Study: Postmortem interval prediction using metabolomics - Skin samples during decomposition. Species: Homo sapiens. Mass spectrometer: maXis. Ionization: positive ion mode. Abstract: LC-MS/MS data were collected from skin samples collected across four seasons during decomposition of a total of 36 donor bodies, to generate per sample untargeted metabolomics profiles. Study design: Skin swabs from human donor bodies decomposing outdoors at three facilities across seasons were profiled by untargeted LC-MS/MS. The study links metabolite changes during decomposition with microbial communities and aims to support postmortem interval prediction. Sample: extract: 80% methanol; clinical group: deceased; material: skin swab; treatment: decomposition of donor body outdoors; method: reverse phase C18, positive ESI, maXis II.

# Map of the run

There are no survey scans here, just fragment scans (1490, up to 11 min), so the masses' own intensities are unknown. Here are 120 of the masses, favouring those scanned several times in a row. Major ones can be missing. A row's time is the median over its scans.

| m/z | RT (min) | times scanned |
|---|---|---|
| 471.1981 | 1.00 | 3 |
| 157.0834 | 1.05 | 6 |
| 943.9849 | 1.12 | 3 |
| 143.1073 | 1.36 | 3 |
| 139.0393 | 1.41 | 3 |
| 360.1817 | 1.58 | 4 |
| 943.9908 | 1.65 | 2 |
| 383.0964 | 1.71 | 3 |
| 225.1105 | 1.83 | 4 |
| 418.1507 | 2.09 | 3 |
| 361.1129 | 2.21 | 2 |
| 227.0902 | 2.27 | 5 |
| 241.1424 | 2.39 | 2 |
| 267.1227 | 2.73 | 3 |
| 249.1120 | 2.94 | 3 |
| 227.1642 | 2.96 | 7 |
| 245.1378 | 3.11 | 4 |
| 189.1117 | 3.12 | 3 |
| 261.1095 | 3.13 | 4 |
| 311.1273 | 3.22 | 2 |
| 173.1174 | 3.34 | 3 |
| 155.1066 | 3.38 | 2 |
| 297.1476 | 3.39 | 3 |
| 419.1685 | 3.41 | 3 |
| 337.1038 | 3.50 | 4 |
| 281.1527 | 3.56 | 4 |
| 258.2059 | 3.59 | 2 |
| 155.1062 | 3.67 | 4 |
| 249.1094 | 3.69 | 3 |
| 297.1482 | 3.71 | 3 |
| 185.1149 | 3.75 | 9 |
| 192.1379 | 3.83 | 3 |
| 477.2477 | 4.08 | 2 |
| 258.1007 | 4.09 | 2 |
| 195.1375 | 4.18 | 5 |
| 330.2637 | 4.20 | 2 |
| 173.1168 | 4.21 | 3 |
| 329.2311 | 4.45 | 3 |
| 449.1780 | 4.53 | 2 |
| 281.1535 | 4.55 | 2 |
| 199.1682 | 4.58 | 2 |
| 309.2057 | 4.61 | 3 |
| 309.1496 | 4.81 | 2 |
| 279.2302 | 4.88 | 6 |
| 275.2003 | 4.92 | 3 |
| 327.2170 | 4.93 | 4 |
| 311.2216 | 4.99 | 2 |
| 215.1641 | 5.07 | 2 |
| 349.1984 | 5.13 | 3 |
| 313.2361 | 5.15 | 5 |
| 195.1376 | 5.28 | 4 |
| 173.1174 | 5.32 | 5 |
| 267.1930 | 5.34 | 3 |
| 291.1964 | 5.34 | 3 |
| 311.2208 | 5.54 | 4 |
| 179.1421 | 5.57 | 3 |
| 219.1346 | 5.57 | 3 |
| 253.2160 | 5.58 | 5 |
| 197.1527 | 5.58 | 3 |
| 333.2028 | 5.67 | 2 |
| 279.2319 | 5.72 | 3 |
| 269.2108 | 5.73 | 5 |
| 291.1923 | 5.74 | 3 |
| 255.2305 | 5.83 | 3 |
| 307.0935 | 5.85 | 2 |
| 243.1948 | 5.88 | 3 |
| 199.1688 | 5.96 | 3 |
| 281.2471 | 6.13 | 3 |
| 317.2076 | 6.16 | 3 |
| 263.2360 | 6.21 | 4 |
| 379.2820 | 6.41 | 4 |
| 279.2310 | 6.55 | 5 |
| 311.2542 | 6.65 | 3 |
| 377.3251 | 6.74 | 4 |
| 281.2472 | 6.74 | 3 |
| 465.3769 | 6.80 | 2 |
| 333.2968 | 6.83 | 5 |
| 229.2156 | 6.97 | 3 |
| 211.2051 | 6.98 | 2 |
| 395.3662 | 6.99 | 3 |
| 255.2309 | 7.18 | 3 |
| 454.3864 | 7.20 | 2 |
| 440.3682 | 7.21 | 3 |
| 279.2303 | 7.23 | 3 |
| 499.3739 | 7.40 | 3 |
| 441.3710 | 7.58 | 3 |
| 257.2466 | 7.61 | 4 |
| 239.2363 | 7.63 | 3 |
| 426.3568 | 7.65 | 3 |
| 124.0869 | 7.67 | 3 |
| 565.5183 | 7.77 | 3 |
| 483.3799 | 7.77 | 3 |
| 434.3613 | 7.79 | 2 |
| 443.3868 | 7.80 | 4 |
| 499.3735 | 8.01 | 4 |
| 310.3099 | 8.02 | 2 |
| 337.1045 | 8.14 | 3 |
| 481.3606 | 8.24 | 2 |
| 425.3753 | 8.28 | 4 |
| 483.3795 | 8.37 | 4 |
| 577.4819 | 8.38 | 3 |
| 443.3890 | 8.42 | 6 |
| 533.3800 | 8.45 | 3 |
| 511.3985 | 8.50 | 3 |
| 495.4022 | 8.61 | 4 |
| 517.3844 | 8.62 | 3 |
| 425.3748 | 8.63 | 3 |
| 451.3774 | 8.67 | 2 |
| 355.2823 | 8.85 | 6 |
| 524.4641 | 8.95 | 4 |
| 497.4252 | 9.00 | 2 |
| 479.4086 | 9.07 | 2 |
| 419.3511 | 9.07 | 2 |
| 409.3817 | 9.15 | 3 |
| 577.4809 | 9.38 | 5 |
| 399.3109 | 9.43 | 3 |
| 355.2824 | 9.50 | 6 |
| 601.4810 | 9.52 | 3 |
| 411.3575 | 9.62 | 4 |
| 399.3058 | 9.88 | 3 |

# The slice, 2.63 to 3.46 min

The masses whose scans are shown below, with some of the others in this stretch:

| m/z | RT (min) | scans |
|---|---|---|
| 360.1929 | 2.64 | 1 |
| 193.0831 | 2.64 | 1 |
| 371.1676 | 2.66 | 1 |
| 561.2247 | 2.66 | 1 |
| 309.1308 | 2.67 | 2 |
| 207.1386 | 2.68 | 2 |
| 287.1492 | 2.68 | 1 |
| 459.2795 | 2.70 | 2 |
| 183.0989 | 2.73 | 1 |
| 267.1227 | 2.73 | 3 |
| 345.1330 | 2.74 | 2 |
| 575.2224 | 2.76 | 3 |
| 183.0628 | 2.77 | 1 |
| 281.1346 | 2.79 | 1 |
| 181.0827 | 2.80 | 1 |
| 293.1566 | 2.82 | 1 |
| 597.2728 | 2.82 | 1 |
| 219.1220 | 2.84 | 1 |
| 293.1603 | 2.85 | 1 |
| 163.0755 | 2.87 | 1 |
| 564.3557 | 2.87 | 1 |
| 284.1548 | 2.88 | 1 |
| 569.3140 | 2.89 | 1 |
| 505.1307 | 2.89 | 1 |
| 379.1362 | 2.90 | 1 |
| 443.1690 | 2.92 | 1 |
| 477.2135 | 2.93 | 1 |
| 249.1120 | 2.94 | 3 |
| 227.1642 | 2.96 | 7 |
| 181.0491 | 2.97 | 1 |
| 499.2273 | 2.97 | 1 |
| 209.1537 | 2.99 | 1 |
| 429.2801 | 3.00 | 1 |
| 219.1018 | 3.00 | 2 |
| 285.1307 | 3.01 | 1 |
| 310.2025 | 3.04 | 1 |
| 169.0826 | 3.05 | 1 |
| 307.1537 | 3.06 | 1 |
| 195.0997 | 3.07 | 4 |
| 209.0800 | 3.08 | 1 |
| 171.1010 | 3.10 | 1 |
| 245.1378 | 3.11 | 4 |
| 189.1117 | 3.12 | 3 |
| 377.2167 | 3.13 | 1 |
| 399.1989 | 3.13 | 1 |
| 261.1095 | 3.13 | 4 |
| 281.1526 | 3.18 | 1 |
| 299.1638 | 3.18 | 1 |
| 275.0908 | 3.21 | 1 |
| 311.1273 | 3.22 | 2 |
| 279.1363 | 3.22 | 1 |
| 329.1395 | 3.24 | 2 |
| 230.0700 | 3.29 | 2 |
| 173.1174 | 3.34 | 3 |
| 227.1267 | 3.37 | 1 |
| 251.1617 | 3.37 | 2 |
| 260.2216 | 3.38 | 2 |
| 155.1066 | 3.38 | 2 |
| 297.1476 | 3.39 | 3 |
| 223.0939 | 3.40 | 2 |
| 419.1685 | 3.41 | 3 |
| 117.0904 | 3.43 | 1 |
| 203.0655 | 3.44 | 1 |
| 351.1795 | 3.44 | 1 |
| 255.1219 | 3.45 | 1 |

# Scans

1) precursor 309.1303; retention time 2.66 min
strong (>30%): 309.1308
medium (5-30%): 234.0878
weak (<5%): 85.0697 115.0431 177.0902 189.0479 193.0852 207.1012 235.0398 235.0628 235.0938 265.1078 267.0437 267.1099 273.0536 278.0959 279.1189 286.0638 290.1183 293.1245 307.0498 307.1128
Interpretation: Best ion formula, uncertain: C14H22NaO6+.

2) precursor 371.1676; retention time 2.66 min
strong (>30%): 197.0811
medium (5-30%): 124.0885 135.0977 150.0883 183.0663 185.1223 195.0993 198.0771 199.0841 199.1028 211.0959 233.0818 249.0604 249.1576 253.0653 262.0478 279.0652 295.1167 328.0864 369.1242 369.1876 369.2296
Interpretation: Composition C16H28NaO8+; not identified further. This ion alone may not settle the call.
Peaks: 233.0818 C13H13O4+; 197.0811 C10H13O4+; 195.0993 C9H16NaO3+ (loss of C7H12O5); 183.0663 C9H11O4+

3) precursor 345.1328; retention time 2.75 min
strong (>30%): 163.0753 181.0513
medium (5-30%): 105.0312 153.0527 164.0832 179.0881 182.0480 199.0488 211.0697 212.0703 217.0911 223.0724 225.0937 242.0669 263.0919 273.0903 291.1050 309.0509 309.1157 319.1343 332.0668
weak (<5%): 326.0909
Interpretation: Likely formula C19H20O6 ([M+H]+, ion C19H21O6+).
Peaks: 309.1157 C19H17O4+ (loss of 2 H2O); 291.1050 C19H15O3+ (loss of 3 H2O); 273.0903 C19H13O2+; 263.0919 C14H15O5+ (loss of C5H6O); 181.0513 C9H9O4+ (loss of C10H12O2); 163.0753 C10H11O2+ (loss of C9H10O4)

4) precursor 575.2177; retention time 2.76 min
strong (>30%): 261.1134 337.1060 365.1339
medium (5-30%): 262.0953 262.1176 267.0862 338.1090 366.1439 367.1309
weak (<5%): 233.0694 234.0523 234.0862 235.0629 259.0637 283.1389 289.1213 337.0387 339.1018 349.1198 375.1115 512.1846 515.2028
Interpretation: Best ion formula, uncertain: C31H36NaO9+. A better scan would help confirm this.
Peaks: 375.1115 C19H19O8+; 367.1309 C23H20NaO3+; 365.1339 C20H22NaO5+; 349.1198 C23H18NaO2+; 283.1389 C11H23O8+; 261.1134 C15H17O4+

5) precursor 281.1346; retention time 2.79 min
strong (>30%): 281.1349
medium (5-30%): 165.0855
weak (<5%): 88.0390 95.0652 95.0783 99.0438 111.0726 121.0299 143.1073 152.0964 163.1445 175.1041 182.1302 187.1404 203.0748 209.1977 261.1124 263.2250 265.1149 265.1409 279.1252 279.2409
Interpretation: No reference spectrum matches. Formula: undetermined. Low-mass fragments fit 88.0390 C3H6NO2+.

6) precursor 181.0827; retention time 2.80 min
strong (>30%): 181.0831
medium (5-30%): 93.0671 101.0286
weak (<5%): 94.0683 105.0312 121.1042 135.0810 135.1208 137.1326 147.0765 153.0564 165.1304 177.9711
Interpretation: Best ion formula, uncertain: C8H14NaO3+.

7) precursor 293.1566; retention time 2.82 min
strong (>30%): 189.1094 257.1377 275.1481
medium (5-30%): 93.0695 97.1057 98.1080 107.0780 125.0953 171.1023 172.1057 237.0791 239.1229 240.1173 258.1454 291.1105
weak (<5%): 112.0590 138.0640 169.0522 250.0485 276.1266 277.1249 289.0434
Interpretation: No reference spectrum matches. Candidate ion formulas, none certain: C12H22N4NaO3+ 0.17. Losses from the precursor: H2O to 275.1481, 2 H2O to 257.1377.

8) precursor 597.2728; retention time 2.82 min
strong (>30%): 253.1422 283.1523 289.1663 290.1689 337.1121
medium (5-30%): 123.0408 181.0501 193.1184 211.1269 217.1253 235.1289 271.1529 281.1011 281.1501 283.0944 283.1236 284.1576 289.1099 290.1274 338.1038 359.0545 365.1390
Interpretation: Likely formula C26H44O15 ([M+H]+, ion C26H45O15+). A better scan would help confirm this.
Peaks: 337.1121 C13H21O10+; 289.1663 C14H25O6+; 283.1523 C15H23O5+; 283.0944 C17H15O4+; 281.1011 C14H17O6+; 271.1529 C14H23O5+; 253.1422 C14H21O4+; 181.0501 C9H9O4+

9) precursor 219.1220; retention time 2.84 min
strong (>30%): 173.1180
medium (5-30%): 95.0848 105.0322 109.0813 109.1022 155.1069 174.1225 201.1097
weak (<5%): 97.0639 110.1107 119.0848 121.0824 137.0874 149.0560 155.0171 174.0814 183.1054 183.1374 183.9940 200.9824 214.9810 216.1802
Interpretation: Likely formula C10H18O5 ([M+H]+, ion C10H19O5+).
Peaks: 173.1180 C9H17O3+ (loss of CH2O2); 155.1069 C9H15O2+ (loss of CH2O2 + H2O); 109.1022 C8H13+ (loss of C2H6O5); 105.0322 C7H5O+; 95.0848 C7H11+ (loss of C3H8O5)
Ranked candidates for C10H18O5 [M+H]+: 2-Hydroxydecanedioic acid, O=C(O)CCCCCCCC(O)C(=O)O, p=29%; none of these, p=71%

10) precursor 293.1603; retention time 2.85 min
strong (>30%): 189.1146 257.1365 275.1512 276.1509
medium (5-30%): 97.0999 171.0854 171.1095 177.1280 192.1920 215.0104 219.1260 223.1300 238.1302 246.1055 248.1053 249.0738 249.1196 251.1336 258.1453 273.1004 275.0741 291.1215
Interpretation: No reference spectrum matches. Formula: undetermined. Losses from the precursor: H2O to 275.1512, C2H7N to 248.1053. Low-mass fragments fit 97.0999 C7H13+.

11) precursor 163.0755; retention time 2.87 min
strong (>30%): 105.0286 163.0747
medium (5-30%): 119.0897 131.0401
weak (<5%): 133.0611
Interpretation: Composition C10H11O2+; not identified further. A better scan would help confirm this.

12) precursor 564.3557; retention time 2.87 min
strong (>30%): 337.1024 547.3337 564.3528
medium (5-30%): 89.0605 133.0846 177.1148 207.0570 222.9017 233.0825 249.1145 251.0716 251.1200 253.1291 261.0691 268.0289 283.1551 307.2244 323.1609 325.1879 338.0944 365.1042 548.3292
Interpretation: Best ion formula, uncertain: C24H54NO13+. A better scan would help confirm this.
Peaks: 564.3528 C24H54NO13+ (precursor); 548.3292 C23H50NO13+ (loss of CH4); 547.3337 C24H51O13+ (loss of NH3); 338.0944 C8H20NO13+; 307.2244 C19H31O3+; 283.1551 C15H23O5+; 253.1291 C10H21O7+; 233.0825 C13H13O4+; 133.0846 C6H13O3+; 89.0605 C4H9O2+

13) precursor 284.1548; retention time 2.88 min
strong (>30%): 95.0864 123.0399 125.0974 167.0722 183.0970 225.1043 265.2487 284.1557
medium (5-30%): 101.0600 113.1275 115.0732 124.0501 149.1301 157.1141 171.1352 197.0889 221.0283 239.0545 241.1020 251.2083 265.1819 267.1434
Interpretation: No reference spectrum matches. Formula: undetermined. Low-mass fragments fit 95.0864 C7H11+.

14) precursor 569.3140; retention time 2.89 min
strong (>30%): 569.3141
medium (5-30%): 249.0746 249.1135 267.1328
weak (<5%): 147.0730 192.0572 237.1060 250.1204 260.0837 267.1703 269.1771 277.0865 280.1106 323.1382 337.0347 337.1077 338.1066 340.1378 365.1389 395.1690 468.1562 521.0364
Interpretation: Tentatively dodecaethylene glycol, OCCOCCOCCOCCOCCOCCOCCOCCOCCOCCOCCOCCO (C24H50O13, [M+Na]+). This ion alone may not settle the call.
Peaks: 569.3141 C24H50NaO13+ (precursor); 365.1389 C13H26NaO10+; 337.1077 C11H22NaO10+; 269.1771 C15H25O4+; 249.1135 C14H17O4+

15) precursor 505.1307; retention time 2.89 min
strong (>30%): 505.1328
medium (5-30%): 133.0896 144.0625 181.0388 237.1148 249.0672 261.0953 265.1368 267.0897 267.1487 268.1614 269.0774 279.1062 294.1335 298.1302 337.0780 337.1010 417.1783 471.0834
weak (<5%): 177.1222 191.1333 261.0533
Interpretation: Composition C22H26NaO12+; not identified further. This ion alone may not settle the call.

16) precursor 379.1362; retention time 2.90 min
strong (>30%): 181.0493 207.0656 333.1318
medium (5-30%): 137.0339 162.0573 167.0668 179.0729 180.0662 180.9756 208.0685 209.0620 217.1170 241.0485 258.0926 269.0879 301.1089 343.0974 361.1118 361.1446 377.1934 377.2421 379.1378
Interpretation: Best ion formula, uncertain: C19H23O8+. A better scan would help confirm this.
Peaks: 379.1378 C19H23O8+ (precursor); 333.1318 C18H21O6+ (loss of CH2O2); 301.1089 C17H17O5+ (loss of C2H6O3); 207.0656 C11H11O4+ (loss of C8H12O4); 181.0493 C9H9O4+ (loss of C10H14O4)

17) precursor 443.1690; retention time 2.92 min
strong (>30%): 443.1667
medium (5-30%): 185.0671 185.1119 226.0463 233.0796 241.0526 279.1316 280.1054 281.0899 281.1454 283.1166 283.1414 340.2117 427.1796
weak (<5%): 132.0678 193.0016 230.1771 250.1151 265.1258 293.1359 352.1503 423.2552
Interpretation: Best ion formula, uncertain: C22H28NaO8+. A better scan would help confirm this.

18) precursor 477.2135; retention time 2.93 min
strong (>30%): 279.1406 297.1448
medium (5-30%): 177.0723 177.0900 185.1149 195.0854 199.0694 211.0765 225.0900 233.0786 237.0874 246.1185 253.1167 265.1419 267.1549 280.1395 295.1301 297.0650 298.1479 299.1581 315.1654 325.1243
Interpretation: Best ion formula, uncertain: C25H33O9+. A better scan would help confirm this. Much of the strong signal is not assigned to this ion.

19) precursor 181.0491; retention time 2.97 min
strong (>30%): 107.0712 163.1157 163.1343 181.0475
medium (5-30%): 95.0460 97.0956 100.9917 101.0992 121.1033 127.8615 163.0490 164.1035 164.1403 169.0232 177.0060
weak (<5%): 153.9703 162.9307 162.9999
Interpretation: Best ion formula, uncertain: C9H9O4+. A better scan would help confirm this. Much of the strong signal is not assigned to this ion.

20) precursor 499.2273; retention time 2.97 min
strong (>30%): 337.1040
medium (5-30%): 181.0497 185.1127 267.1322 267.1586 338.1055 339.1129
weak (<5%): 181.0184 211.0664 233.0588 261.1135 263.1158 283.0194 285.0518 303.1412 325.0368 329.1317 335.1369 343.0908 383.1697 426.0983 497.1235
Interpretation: Best ion formula, uncertain: C26H36NaO8+. This ion alone may not settle the call.
Peaks: 337.1040 C18H18NaO5+ (loss of C8H18O3); 261.1135 C15H17O4+; 181.0497 C9H9O4+

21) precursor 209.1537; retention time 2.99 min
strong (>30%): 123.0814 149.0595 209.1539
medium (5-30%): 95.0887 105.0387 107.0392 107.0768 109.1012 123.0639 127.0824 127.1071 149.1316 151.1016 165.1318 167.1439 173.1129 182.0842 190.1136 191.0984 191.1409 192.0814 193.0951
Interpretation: Best ion formula, uncertain: C13H21O2+. Much of the strong signal is not assigned to this ion.

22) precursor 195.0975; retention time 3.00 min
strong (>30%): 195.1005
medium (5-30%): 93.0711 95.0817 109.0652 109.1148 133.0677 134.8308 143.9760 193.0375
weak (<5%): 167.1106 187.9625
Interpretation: Composition C9H16NaO3+; not identified further. This ion alone may not settle the call.

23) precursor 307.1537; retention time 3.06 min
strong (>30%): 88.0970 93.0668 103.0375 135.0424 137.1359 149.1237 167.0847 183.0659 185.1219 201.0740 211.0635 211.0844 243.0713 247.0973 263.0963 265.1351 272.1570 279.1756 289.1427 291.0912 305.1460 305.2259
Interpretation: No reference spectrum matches. Formula: undetermined. Losses from the precursor: H2O to 289.1427. Low-mass fragments fit 103.0375 C4H7O3+.

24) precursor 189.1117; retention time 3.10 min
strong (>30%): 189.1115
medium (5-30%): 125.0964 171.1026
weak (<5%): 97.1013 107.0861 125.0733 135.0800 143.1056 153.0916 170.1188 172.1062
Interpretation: Level 2: Azelaic acid | C9H16O4 | [M+H]+ | O=C(O)CCCCCCCC(=O)O.
Peaks: 189.1115 C9H17O4+ (precursor); 171.1026 C9H15O3+ (loss of H2O); 153.0916 C9H13O2+ (loss of 2 H2O); 143.1056 C8H15O2+ (loss of CH2O2); 135.0800 C9H11O+ (loss of 3 H2O); 125.0964 C8H13O+ (loss of CH2O2 + H2O); 107.0861 C8H11+; 97.1013 C7H13+ (loss of C2H4O4)

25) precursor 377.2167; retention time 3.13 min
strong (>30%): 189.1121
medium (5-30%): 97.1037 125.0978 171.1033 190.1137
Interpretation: Appears at about the same time as scan 24, and the two masses fit one molecule, C9H16O4, as [M+H]+ there and [2M+H]+ here. The ion is then C18H33O8+.
Peaks: 189.1121 C9H17O4+ (loss of C9H16O4); 171.1033 C9H15O3+; 125.0978 C8H13O+

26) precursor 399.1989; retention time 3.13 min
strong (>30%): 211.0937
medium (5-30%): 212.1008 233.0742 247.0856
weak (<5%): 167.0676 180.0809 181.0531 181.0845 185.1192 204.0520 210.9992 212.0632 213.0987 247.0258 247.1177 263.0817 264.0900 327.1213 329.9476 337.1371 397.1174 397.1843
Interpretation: Appears at about the same time as scan 24, and together they fit one molecule, C9H16O4, as [M+H]+ there and [2M+Na]+ here. The ion is then C18H32NaO8+.
Peaks: 211.0937 C9H16NaO4+ (loss of C9H16O4)

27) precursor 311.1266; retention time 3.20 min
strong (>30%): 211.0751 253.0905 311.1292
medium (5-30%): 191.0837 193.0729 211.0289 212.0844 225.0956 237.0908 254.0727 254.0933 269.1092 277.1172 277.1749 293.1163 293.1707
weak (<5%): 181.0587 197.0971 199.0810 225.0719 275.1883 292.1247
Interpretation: Best ion formula, uncertain: C19H19O4+.
Peaks: 311.1292 C19H19O4+ (precursor); 293.1163 C19H17O3+ (loss of H2O); 237.0908 C16H13O2+ (loss of C3H6O2); 211.0751 C14H11O2+ (loss of C5H8O2); 197.0971 C14H13O+ (loss of C5H6O3); 191.0837 C15H11+ (loss of C4H8O4)

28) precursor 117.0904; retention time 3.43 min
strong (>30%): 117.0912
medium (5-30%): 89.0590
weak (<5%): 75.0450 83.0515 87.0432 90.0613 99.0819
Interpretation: Likely formula C6H12O2 ([M+H]+, ion C6H13O2+). Class: Fatty Acyls.
Peaks: 117.0912 C6H13O2+ (precursor); 99.0819 C6H11O+ (loss of H2O); 89.0590 C4H9O2+ (loss of C2H4); 87.0432 C4H7O2+ (loss of C2H6); 75.0450 C3H7O2+ (loss of C3H6)
Ranked candidates for C6H12O2 [M+H]+: hexanoate, CCCCCC(=O)O, p=37%; 4-Methylvaleric acid, CC(C)CCC(=O)O, p=7%; 2-Methylvaleric Acid, CCCC(C)C(=O)O, p=4%; 2,2-dimethylbutyric acid, CCC(C)(C)C(=O)O, p=3%; 2-ethylbutyric acid, CCC(CC)C(=O)O, p=3%; none of these, p=46%

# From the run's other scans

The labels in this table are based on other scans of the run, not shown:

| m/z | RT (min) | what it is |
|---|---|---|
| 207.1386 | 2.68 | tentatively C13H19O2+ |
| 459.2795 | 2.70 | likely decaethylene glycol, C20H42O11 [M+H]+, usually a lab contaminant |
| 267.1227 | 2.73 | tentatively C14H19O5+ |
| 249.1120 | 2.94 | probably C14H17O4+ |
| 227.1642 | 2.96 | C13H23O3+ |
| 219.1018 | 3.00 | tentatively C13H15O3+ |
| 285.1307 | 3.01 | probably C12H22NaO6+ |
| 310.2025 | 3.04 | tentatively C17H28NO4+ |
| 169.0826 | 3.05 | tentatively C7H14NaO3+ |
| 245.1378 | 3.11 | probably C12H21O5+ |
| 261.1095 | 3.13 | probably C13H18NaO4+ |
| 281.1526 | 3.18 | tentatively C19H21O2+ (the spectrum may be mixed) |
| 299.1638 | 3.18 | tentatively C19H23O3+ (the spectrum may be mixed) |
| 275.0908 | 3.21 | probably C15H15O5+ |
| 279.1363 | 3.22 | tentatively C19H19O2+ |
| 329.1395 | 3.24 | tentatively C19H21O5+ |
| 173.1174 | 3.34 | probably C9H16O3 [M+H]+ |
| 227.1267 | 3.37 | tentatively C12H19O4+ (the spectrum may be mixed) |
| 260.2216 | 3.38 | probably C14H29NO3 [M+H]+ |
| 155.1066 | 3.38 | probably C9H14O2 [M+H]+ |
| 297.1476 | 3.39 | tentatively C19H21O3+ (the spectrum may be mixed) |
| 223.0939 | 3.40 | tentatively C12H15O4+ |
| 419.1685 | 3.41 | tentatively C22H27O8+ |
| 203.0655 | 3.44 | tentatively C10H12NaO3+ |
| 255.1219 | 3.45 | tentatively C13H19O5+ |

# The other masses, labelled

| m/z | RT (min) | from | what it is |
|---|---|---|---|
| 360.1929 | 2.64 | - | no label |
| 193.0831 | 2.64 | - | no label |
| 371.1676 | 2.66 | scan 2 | probably C16H28NaO8+ |
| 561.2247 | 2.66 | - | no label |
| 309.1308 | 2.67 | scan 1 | tentatively C14H22NaO6+ |
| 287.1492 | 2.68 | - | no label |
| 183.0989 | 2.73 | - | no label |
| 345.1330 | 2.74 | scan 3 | probably C19H20O6 [M+H]+ |
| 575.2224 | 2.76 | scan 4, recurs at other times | tentatively C31H36NaO9+ (perhaps background, or a peak's tail) |
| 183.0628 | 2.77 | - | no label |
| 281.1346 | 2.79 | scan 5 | no label |
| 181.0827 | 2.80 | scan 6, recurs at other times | tentatively C8H14NaO3+ (perhaps background, or a peak's tail) |
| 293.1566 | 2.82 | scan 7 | no label |
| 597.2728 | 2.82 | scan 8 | probably C26H44O15 [M+H]+ |
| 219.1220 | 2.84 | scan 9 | probably C10H18O5 [M+H]+ |
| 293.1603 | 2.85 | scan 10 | no label |
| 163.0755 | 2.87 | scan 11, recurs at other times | probably C10H11O2+ (perhaps background, or a peak's tail) |
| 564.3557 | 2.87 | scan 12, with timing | probably [M+NH4]+ of the molecule that gives 569.3140 (tentatively dodecaethylene glycol), usually a lab contaminant |
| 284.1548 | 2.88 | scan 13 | no label |
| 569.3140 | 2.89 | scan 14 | tentatively dodecaethylene glycol, C24H50O13 [M+Na]+, usually a lab contaminant |
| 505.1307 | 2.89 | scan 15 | probably C22H26NaO12+ |
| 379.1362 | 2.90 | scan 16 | tentatively C19H23O8+ |
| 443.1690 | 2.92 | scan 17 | tentatively C22H28NaO8+ |
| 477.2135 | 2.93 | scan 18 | tentatively C25H33O9+ (the spectrum may be mixed) |
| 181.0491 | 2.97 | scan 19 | tentatively C9H9O4+ (the spectrum may be mixed) |
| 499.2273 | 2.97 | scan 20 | tentatively C26H36NaO8+ |
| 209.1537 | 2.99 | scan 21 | tentatively C13H21O2+ (the spectrum may be mixed) |
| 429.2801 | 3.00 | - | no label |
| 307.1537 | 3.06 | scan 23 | no label |
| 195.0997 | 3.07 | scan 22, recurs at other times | probably C9H16NaO3+ (perhaps background, or a peak's tail) |
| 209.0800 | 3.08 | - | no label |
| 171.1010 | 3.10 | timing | probably [M+H-H2O]+ of the molecule that gives 189.1117 (putatively Azelaic acid) |
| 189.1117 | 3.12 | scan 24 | putatively Azelaic acid, C9H16O4 [M+H]+ |
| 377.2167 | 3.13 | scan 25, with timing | probably [2M+H]+ of the molecule that gives 189.1117 (putatively Azelaic acid) |
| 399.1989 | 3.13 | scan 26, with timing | probably [2M+Na]+ of the molecule that gives 189.1117 (putatively Azelaic acid) |
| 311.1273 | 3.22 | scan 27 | tentatively C19H19O4+ |
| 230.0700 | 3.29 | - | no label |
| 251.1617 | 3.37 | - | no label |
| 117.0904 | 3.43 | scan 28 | probably C6H12O2 [M+H]+ |
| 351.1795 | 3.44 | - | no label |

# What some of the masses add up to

- At 2.89 min, 2 masses probably come from one molecule, tentatively dodecaethylene glycol (C24H50O13), usually a lab contaminant: 569.3140 [M+Na]+ and 564.3557 [M+NH4]+.
- At 3.12 min, 4 masses probably come from one molecule, putatively Azelaic acid (C9H16O4): 189.1117 [M+H]+, 171.1010 [M+H-H2O]+, 377.2167 [2M+H]+ and 399.1989 [2M+Na]+.